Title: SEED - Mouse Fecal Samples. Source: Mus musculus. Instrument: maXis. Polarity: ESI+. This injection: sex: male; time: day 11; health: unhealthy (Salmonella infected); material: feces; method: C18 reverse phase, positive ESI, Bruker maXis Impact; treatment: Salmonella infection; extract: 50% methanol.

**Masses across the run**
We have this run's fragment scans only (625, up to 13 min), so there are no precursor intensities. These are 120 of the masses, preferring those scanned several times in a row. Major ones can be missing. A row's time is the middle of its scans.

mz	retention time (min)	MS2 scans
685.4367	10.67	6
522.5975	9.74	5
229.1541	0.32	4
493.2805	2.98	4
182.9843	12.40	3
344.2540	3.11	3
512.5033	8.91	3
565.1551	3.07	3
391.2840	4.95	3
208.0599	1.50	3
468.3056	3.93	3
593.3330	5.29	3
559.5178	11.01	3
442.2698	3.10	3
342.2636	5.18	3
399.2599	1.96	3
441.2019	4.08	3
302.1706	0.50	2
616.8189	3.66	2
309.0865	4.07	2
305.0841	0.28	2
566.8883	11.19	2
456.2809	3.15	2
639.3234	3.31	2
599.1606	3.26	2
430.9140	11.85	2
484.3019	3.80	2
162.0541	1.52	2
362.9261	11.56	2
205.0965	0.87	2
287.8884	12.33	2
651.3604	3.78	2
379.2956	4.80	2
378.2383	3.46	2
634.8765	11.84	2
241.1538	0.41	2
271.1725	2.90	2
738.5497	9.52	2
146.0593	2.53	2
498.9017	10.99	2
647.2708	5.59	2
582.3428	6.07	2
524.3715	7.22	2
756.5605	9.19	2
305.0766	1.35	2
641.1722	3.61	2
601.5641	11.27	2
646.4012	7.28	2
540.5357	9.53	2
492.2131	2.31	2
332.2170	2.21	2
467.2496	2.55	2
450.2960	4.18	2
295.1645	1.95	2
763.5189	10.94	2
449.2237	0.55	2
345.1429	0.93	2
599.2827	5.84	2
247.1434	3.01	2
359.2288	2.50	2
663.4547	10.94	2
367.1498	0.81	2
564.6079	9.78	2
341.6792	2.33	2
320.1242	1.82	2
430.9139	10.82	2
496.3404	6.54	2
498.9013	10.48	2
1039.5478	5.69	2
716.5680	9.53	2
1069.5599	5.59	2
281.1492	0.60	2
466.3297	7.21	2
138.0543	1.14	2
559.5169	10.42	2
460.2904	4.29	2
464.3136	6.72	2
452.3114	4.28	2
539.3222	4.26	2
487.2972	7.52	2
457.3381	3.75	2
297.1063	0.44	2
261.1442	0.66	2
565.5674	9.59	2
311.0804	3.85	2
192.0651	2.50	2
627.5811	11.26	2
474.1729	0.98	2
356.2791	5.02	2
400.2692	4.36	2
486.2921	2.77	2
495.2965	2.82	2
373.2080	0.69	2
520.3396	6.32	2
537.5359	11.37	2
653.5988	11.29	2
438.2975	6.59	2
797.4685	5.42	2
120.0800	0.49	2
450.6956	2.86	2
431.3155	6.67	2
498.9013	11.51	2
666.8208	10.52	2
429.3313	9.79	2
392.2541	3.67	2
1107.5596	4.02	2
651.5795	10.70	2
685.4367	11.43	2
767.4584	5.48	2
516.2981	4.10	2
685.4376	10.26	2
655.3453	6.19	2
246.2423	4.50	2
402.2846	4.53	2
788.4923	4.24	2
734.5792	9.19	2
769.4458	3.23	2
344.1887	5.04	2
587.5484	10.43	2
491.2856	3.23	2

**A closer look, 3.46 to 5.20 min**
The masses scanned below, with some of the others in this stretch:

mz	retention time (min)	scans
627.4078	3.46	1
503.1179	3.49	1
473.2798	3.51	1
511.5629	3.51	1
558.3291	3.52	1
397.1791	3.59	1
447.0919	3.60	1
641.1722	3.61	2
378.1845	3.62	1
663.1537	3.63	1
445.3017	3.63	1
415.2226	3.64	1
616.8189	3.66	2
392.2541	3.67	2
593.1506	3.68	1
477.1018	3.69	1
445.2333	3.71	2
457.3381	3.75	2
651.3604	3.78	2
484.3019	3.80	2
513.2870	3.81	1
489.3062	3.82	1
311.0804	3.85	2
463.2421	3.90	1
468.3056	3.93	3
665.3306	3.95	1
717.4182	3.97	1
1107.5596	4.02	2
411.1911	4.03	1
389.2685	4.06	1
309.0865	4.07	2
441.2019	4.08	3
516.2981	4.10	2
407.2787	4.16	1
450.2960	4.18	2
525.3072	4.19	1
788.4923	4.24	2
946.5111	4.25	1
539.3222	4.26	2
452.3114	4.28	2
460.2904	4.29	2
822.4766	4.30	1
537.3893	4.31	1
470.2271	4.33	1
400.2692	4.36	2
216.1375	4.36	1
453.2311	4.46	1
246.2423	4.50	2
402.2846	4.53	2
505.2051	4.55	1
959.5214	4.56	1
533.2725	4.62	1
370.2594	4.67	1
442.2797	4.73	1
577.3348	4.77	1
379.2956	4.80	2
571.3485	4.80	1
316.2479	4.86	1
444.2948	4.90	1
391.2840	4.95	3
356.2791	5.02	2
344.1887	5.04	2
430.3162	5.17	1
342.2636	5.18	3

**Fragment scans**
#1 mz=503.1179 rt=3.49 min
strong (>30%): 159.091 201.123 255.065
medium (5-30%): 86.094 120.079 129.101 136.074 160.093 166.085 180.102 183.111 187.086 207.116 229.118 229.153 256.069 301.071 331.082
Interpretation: Composition C24H23O12+; not identified further. This scan alone may not settle the call. Much of the strong signal is not assigned to this ion.

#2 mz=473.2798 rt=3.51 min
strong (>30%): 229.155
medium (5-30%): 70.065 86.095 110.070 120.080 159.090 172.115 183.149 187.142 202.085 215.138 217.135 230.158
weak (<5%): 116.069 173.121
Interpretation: Likely formula C22H40N4O5S ([M+H]+, ion C22H41N4O5S+).
Peaks:
  70.065 C4H8N+
  86.095 C5H12N+
  110.070 C5H8N3+
  120.080 C8H10N+
  159.090 C10H11N2+
  172.115 C9H18NS+
  183.149 C10H19N2O+
  202.085 C12H12NO2+
  215.138 C10H19N2O3+
  217.135 C10H21N2OS+
  229.155 C11H21N2O3+

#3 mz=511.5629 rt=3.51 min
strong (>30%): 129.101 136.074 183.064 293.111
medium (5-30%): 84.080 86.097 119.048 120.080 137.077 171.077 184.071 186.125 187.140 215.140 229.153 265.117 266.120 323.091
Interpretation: Small ions: 120.080 C8H10N+, 86.097 C5H12N+, 84.080 C5H10N+.

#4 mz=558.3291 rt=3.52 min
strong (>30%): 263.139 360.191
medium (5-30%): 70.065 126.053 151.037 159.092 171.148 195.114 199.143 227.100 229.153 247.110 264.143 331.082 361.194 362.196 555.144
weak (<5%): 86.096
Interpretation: Likely CC(C)C(N)C(=O)NC(C(=O)N1CCCC1C(=O)N1CCCC1C(=O)NC(Cc1ccccc1)C(=O)O)C(C)C or a close isomer (C29H43N5O6, [M+H]+).
Peaks:
  70.065 C4H8N+
  86.096 C5H12N+
  151.037 C8H7O3+
  171.148 C9H19N2O+
  199.143 C10H19N2O2+
  229.153 C11H21N2O3+
  247.110 C18H15O+
  263.139 C14H19N2O3+

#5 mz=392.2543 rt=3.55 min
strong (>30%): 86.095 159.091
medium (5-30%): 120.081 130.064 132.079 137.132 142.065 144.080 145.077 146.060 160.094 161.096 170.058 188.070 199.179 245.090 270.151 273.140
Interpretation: Best ion formula, uncertain: C21H34N3O4+.
Peaks:
  86.095 C5H12N+
  130.064 C9H8N+
  137.132 C10H17+
  142.065 C10H8N+
  144.080 C10H10N+
  146.060 C9H8NO+
  159.091 C10H11N2+
  188.070 C11H10NO2+
  199.179 C11H23N2O+
Candidates, with the chance of each:
  0.12 Leu-Leu-Phe, CC(C)CC(N)C(=O)NC(CC(C)C)C(=O)NC(Cc1ccccc1)C(=O)O as [M+H]+
  0.04 2-(10-hydroxydecanoylamino)-3-(1H-indol-3-yl)propanoic acid, O=C(CCCCCCCCCO)NC(Cc1c[nH]c2ccccc12)C(=O)O as [M+NH4]+ (in silico)
  0.03 Leu-Ile-Phe, CCC(C)C(NC(=O)C(N)CC(C)C)C(=O)NC(Cc1ccccc1)C(=O)O as [M+H]+
  0.81 something else

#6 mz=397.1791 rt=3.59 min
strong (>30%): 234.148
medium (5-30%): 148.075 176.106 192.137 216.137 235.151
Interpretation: Best ion formula, uncertain: C19H29N2O5S+.
Peaks:
  148.075 C9H10NO+
  176.106 C11H14NO+
  192.137 C12H18NO+
  216.137 C14H18NO+
  234.148 C14H20NO2+

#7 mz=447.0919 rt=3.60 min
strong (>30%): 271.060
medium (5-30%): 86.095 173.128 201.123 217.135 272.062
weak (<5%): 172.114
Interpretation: Composition C21H19O11+; not identified further. This scan alone may not settle the call.
Peaks:
  271.060 C15H11O5+

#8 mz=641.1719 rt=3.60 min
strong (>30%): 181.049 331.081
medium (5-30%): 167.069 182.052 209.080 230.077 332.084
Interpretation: Best ion formula, uncertain: C28H33O17+.
Peaks:
  167.069 C9H11O3+
  181.049 C9H9O4+
  209.080 C11H13O4+
  331.081 C17H15O7+

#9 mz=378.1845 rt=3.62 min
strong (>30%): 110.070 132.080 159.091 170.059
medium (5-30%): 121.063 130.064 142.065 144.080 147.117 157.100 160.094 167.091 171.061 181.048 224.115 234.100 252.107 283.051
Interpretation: Small ions: 159.091 C10H11N2+, 157.100 C12H13+, 147.117 C11H15+, 144.080 C10H10N+, 132.080 C9H10N+, 130.064 C9H8N+.

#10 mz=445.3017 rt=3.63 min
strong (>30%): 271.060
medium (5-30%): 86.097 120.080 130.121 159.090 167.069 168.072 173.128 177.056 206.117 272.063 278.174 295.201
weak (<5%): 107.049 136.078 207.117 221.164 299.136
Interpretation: Composition C21H41N4O6+; not identified further. This scan alone may not settle the call. Much of the strong signal is not assigned to this ion.

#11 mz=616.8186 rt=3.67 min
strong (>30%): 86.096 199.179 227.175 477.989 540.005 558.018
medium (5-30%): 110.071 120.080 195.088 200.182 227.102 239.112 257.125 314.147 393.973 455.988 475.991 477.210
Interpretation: Small ions: 120.080 C8H10N+, 86.096 C5H12N+.

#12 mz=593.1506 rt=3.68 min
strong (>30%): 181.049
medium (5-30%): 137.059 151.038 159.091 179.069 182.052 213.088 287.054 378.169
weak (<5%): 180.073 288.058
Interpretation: Best ion formula, uncertain: C27H29O15+.
Peaks:
  137.059 C8H9O2+
  151.038 C8H7O3+
  179.069 C10H11O3+
  181.049 C9H9O4+
  287.054 C15H11O6+

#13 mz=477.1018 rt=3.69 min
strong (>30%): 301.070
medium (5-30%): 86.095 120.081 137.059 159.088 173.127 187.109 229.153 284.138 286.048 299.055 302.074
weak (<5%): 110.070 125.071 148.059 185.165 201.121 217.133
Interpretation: Neutral losses: C6H8O6 to 301.070. Small ions: 120.081 C8H10N+, 86.095 C5H12N+. Candidate ion formulas, none certain: C16H22N4O11P+ 0.08.

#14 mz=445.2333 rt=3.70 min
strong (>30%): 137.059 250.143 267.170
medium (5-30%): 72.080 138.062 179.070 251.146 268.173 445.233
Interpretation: [M+H]+ of C24H32N2O6; best candidate, uncertain: JBIR-94, COc1cc(CCC(=O)NCCCCNC(=O)CCc2ccc(O)c(OC)c2)ccc1O.
Peaks:
  72.080 C4H10N+
  137.059 C8H9O2+
  179.070 C10H11O3+
  250.143 C14H20NO3+
  267.170 C14H23N2O3+
  445.233 C24H33N2O6+ precursor
Candidates for C24H32N2O6 [M+H]+, with the chance of each:
  0.69 JBIR-94, COc1cc(CCC(=O)NCCCCNC(=O)CCc2ccc(O)c(OC)c2)ccc1O
  0.31 something else

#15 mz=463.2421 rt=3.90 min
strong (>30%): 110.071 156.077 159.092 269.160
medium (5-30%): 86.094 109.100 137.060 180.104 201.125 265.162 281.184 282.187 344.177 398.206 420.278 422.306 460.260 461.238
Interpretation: Small ions: 137.060 C8H9O2+, 109.100 C8H13+.

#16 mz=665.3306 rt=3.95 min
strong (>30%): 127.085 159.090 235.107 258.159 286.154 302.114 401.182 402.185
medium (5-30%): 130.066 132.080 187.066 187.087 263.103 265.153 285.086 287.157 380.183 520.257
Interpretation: Small ions: 159.090 C10H11N2+, 132.080 C9H10N+.

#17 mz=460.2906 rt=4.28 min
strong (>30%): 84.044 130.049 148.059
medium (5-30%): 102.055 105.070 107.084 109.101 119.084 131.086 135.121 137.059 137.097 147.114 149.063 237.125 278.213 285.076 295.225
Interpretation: Likely formula C23H41NO8 ([M+H]+, ion C23H42NO8+). Class: Carboxylic acids and derivatives.
Peaks:
  84.044 C4H6NO+
  102.055 C4H8NO2+
  105.070 C8H9+
  107.084 C8H11+
  109.101 C8H13+
  119.084 C9H11+
  130.049 C5H8NO3+
  137.059 C8H9O2+
  148.059 C5H10NO4+
  237.125 C17H17O+
  295.225 C18H31O3+

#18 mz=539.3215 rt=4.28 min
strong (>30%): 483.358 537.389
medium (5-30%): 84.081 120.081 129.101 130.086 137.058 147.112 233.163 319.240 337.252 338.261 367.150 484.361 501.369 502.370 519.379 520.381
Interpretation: Composition C30H43N4O5+; not identified further. This scan alone may not settle the call. Much of the strong signal is not assigned to this ion.

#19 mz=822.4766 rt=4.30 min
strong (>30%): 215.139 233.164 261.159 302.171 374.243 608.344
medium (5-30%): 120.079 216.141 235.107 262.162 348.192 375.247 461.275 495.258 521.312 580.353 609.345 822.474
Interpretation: Small ions: 120.079 C8H10N+.

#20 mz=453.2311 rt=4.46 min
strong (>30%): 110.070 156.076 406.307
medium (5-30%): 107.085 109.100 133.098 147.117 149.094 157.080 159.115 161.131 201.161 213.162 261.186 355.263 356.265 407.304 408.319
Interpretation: Small ions: 161.131 C12H17+, 147.117 C11H15+, 110.070 C5H8N3+, 109.100 C8H13+, 107.085 C8H11+.

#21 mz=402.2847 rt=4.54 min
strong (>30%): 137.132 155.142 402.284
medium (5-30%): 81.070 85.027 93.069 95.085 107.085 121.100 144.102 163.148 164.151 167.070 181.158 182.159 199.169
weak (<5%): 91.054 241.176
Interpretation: Likely formula C21H39NO6 ([M+H]+, ion C21H40NO6+).
Peaks:
  81.070 C6H9+
  91.054 C7H7+
  93.069 C7H9+
  95.085 C7H11+
  107.085 C8H11+
  121.100 C9H13+
  137.132 C10H17+
  144.102 C7H14NO2+
  155.142 C10H19O+
  163.148 C12H19+
  167.070 C9H11O3+
  181.158 C12H21O+
  199.169 C12H23O2+
  402.284 C21H40NO6+ precursor

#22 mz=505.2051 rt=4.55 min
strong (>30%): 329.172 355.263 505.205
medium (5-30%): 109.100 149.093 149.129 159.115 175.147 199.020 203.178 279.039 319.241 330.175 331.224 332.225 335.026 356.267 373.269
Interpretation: Best ion formula, uncertain: C24H34NaO10+.
Peaks:
  109.100 C8H13+
  149.093 C8H14NaO+
  159.115 C12H15+
  175.147 C13H19+
  199.020 C6H8NaO6+
  203.178 C15H23+
  505.205 C24H34NaO10+ precursor

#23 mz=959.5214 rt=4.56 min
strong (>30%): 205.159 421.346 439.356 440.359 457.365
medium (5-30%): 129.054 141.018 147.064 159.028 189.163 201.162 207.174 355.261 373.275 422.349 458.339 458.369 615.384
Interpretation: Tentatively CC1OC(OC2C(OC3C(OC4CCC5(C)C(CCC6(C)C5CC=C5C7CC(C)(CO)CC(O)C7(C)CCC56C)C4(C)CO)OC(C(=O)O)C(O)C3O)OC(CO)C(O)C2O)C(O)C(O)C1O or a related isomer (C48H78O19, [M+H]+).
Peaks:
  129.054 C6H9O3+
  141.018 C6H5O4+
  147.064 C6H11O4+
  159.028 C6H7O5+
  189.163 C14H21+
  201.162 C15H21+
  207.174 C14H23O+
  355.261 C24H35O2+
  421.346 C30H45O+
  439.356 C30H47O2+
  457.365 C30H49O3+
  458.339 C29H46O4+•
  615.384 C36H55O8+
Candidates for C48H78O19 [M+H]+, with the chance of each:
  0.26 CC1OC(OC2C(OC3C(OC4CCC5(C)C(CCC6(C)C5CC=C5C7CC(C)(CO)CC(O)C7(C)CCC56C)C4(C)CO)OC(C(=O)O)C(O)C3O)OC(CO)C(O)C2O)C(O)C(O)C1O
  0.11 soyasaponin A3, CC1OC(OC2C(OC3C(OC4CCC5(C)C(CCC6(C)C5CC=C5C7CC(C)(C)C(O)C(O)C7(C)CCC56C)C4(C)CO)OC(C(=O)O)C(O)C3O)OC(CO)C(O)C2O)C(O)C(O)C1O
  0.05 CC1OC(OC2C(OC3C(OC4CCC5(C)C(CCC6(C)C5CC=C5C7CC(C)(CO)C(C)C(O)C7(C)CCC56C)C4CO)OC(C(=O)O)C(O)C3O)OC(CO)C(O)C2O)C(O)C(O)C1O
  0.58 something else

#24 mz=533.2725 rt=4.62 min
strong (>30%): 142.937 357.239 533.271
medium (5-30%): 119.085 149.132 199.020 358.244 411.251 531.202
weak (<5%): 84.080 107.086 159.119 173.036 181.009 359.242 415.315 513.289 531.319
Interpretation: Best ion formula, uncertain: C27H42NaO9+.
Peaks:
  107.086 C8H11+
  119.085 C9H11+
  149.132 C11H17+
  181.009 C6H6NaO5+
  199.020 C6H8NaO6+
  357.239 C21H34NaO3+
  411.251 C26H35O4+
  533.271 C27H42NaO9+ precursor

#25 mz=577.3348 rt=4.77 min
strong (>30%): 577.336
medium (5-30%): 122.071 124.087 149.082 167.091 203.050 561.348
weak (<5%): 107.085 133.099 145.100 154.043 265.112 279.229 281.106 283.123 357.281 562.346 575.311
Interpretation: Composition C30H50NaO9+; not identified further. Another ion of the same compound would help confirm this.

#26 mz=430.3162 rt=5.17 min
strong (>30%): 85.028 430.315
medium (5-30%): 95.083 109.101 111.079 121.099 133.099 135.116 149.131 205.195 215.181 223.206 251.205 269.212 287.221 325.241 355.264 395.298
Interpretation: Composition C23H44NO6+; not identified further. This scan alone may not settle the call.
Peaks:
  85.028 C4H5O2+
  109.101 C8H13+
  111.079 C7H11O+
  135.116 C10H15+
  149.131 C11H17+
  205.195 C15H25+
  287.221 C16H31O4+
  430.315 C23H44NO6+ precursor

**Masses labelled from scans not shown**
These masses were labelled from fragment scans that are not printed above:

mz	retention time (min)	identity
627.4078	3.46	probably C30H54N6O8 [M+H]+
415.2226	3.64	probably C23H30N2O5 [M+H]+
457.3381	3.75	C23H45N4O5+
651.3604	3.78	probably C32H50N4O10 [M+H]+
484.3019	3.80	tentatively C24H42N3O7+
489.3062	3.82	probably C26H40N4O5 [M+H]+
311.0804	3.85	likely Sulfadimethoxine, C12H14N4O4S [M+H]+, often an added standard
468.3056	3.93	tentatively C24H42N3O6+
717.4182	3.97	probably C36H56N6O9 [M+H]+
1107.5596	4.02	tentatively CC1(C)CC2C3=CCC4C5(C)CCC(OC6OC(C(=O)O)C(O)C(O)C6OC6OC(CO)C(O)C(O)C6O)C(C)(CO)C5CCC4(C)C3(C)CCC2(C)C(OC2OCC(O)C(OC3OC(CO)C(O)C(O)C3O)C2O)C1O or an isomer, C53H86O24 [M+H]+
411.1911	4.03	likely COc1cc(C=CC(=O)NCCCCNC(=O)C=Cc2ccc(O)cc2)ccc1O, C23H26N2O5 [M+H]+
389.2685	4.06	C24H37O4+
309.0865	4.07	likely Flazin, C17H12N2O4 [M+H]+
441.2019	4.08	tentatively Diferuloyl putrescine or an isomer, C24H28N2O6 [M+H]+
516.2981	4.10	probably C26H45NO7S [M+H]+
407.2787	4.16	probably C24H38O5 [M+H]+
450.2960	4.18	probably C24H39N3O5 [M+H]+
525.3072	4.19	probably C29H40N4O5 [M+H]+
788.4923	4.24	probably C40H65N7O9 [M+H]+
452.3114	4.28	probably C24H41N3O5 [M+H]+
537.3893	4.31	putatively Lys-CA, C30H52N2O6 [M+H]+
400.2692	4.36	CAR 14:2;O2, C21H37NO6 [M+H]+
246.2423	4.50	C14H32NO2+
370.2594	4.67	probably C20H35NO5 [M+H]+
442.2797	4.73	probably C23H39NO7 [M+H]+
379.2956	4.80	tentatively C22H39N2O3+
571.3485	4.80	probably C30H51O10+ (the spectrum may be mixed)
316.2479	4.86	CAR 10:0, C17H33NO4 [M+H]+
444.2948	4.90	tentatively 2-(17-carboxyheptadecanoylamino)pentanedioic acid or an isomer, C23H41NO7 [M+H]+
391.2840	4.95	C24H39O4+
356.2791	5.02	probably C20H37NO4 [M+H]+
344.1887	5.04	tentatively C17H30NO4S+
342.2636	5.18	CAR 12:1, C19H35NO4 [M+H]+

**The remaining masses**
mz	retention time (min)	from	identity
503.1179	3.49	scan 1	probably C24H23O12+ (the spectrum may be mixed)
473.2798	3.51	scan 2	probably C22H40N4O5S [M+H]+
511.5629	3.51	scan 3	not assigned
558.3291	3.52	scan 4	likely CC(C)C(N)C(=O)NC(C(=O)N1CCCC1C(=O)N1CCCC1C(=O)NC(Cc1ccccc1)C(=O)O)C(C)C or an isomer, C29H43N5O6 [M+H]+
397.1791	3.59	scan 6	tentatively C19H29N2O5S+
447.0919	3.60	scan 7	probably C21H19O11+
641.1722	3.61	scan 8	tentatively C28H33O17+
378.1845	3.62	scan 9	not assigned
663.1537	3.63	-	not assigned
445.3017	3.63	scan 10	probably C21H41N4O6+ (the spectrum may be mixed)
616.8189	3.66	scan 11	not assigned
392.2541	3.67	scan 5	tentatively C21H34N3O4+
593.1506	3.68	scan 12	tentatively C27H29O15+
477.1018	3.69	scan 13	not assigned
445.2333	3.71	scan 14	tentatively JBIR-94, C24H32N2O6 [M+H]+
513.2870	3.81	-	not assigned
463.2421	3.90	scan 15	not assigned
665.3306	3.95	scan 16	not assigned
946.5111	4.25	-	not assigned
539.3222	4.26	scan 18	probably C30H43N4O5+ (the spectrum may be mixed)
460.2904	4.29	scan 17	probably C23H41NO8 [M+H]+
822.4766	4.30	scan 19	not assigned
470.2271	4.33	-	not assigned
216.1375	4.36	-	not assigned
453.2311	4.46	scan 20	not assigned
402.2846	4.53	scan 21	probably C21H39NO6 [M+H]+
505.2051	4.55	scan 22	tentatively C24H34NaO10+
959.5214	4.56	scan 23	tentatively CC1OC(OC2C(OC3C(OC4CCC5(C)C(CCC6(C)C5CC=C5C7CC(C)(CO)CC(O)C7(C)CCC56C)C4(C)CO)OC(C(=O)O)C(O)C3O)OC(CO)C(O)C2O)C(O)C(O)C1O or an isomer, C48H78O19 [M+H]+
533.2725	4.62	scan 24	tentatively C27H42NaO9+
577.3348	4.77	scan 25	probably C30H50NaO9+
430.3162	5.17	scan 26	probably C23H44NO6+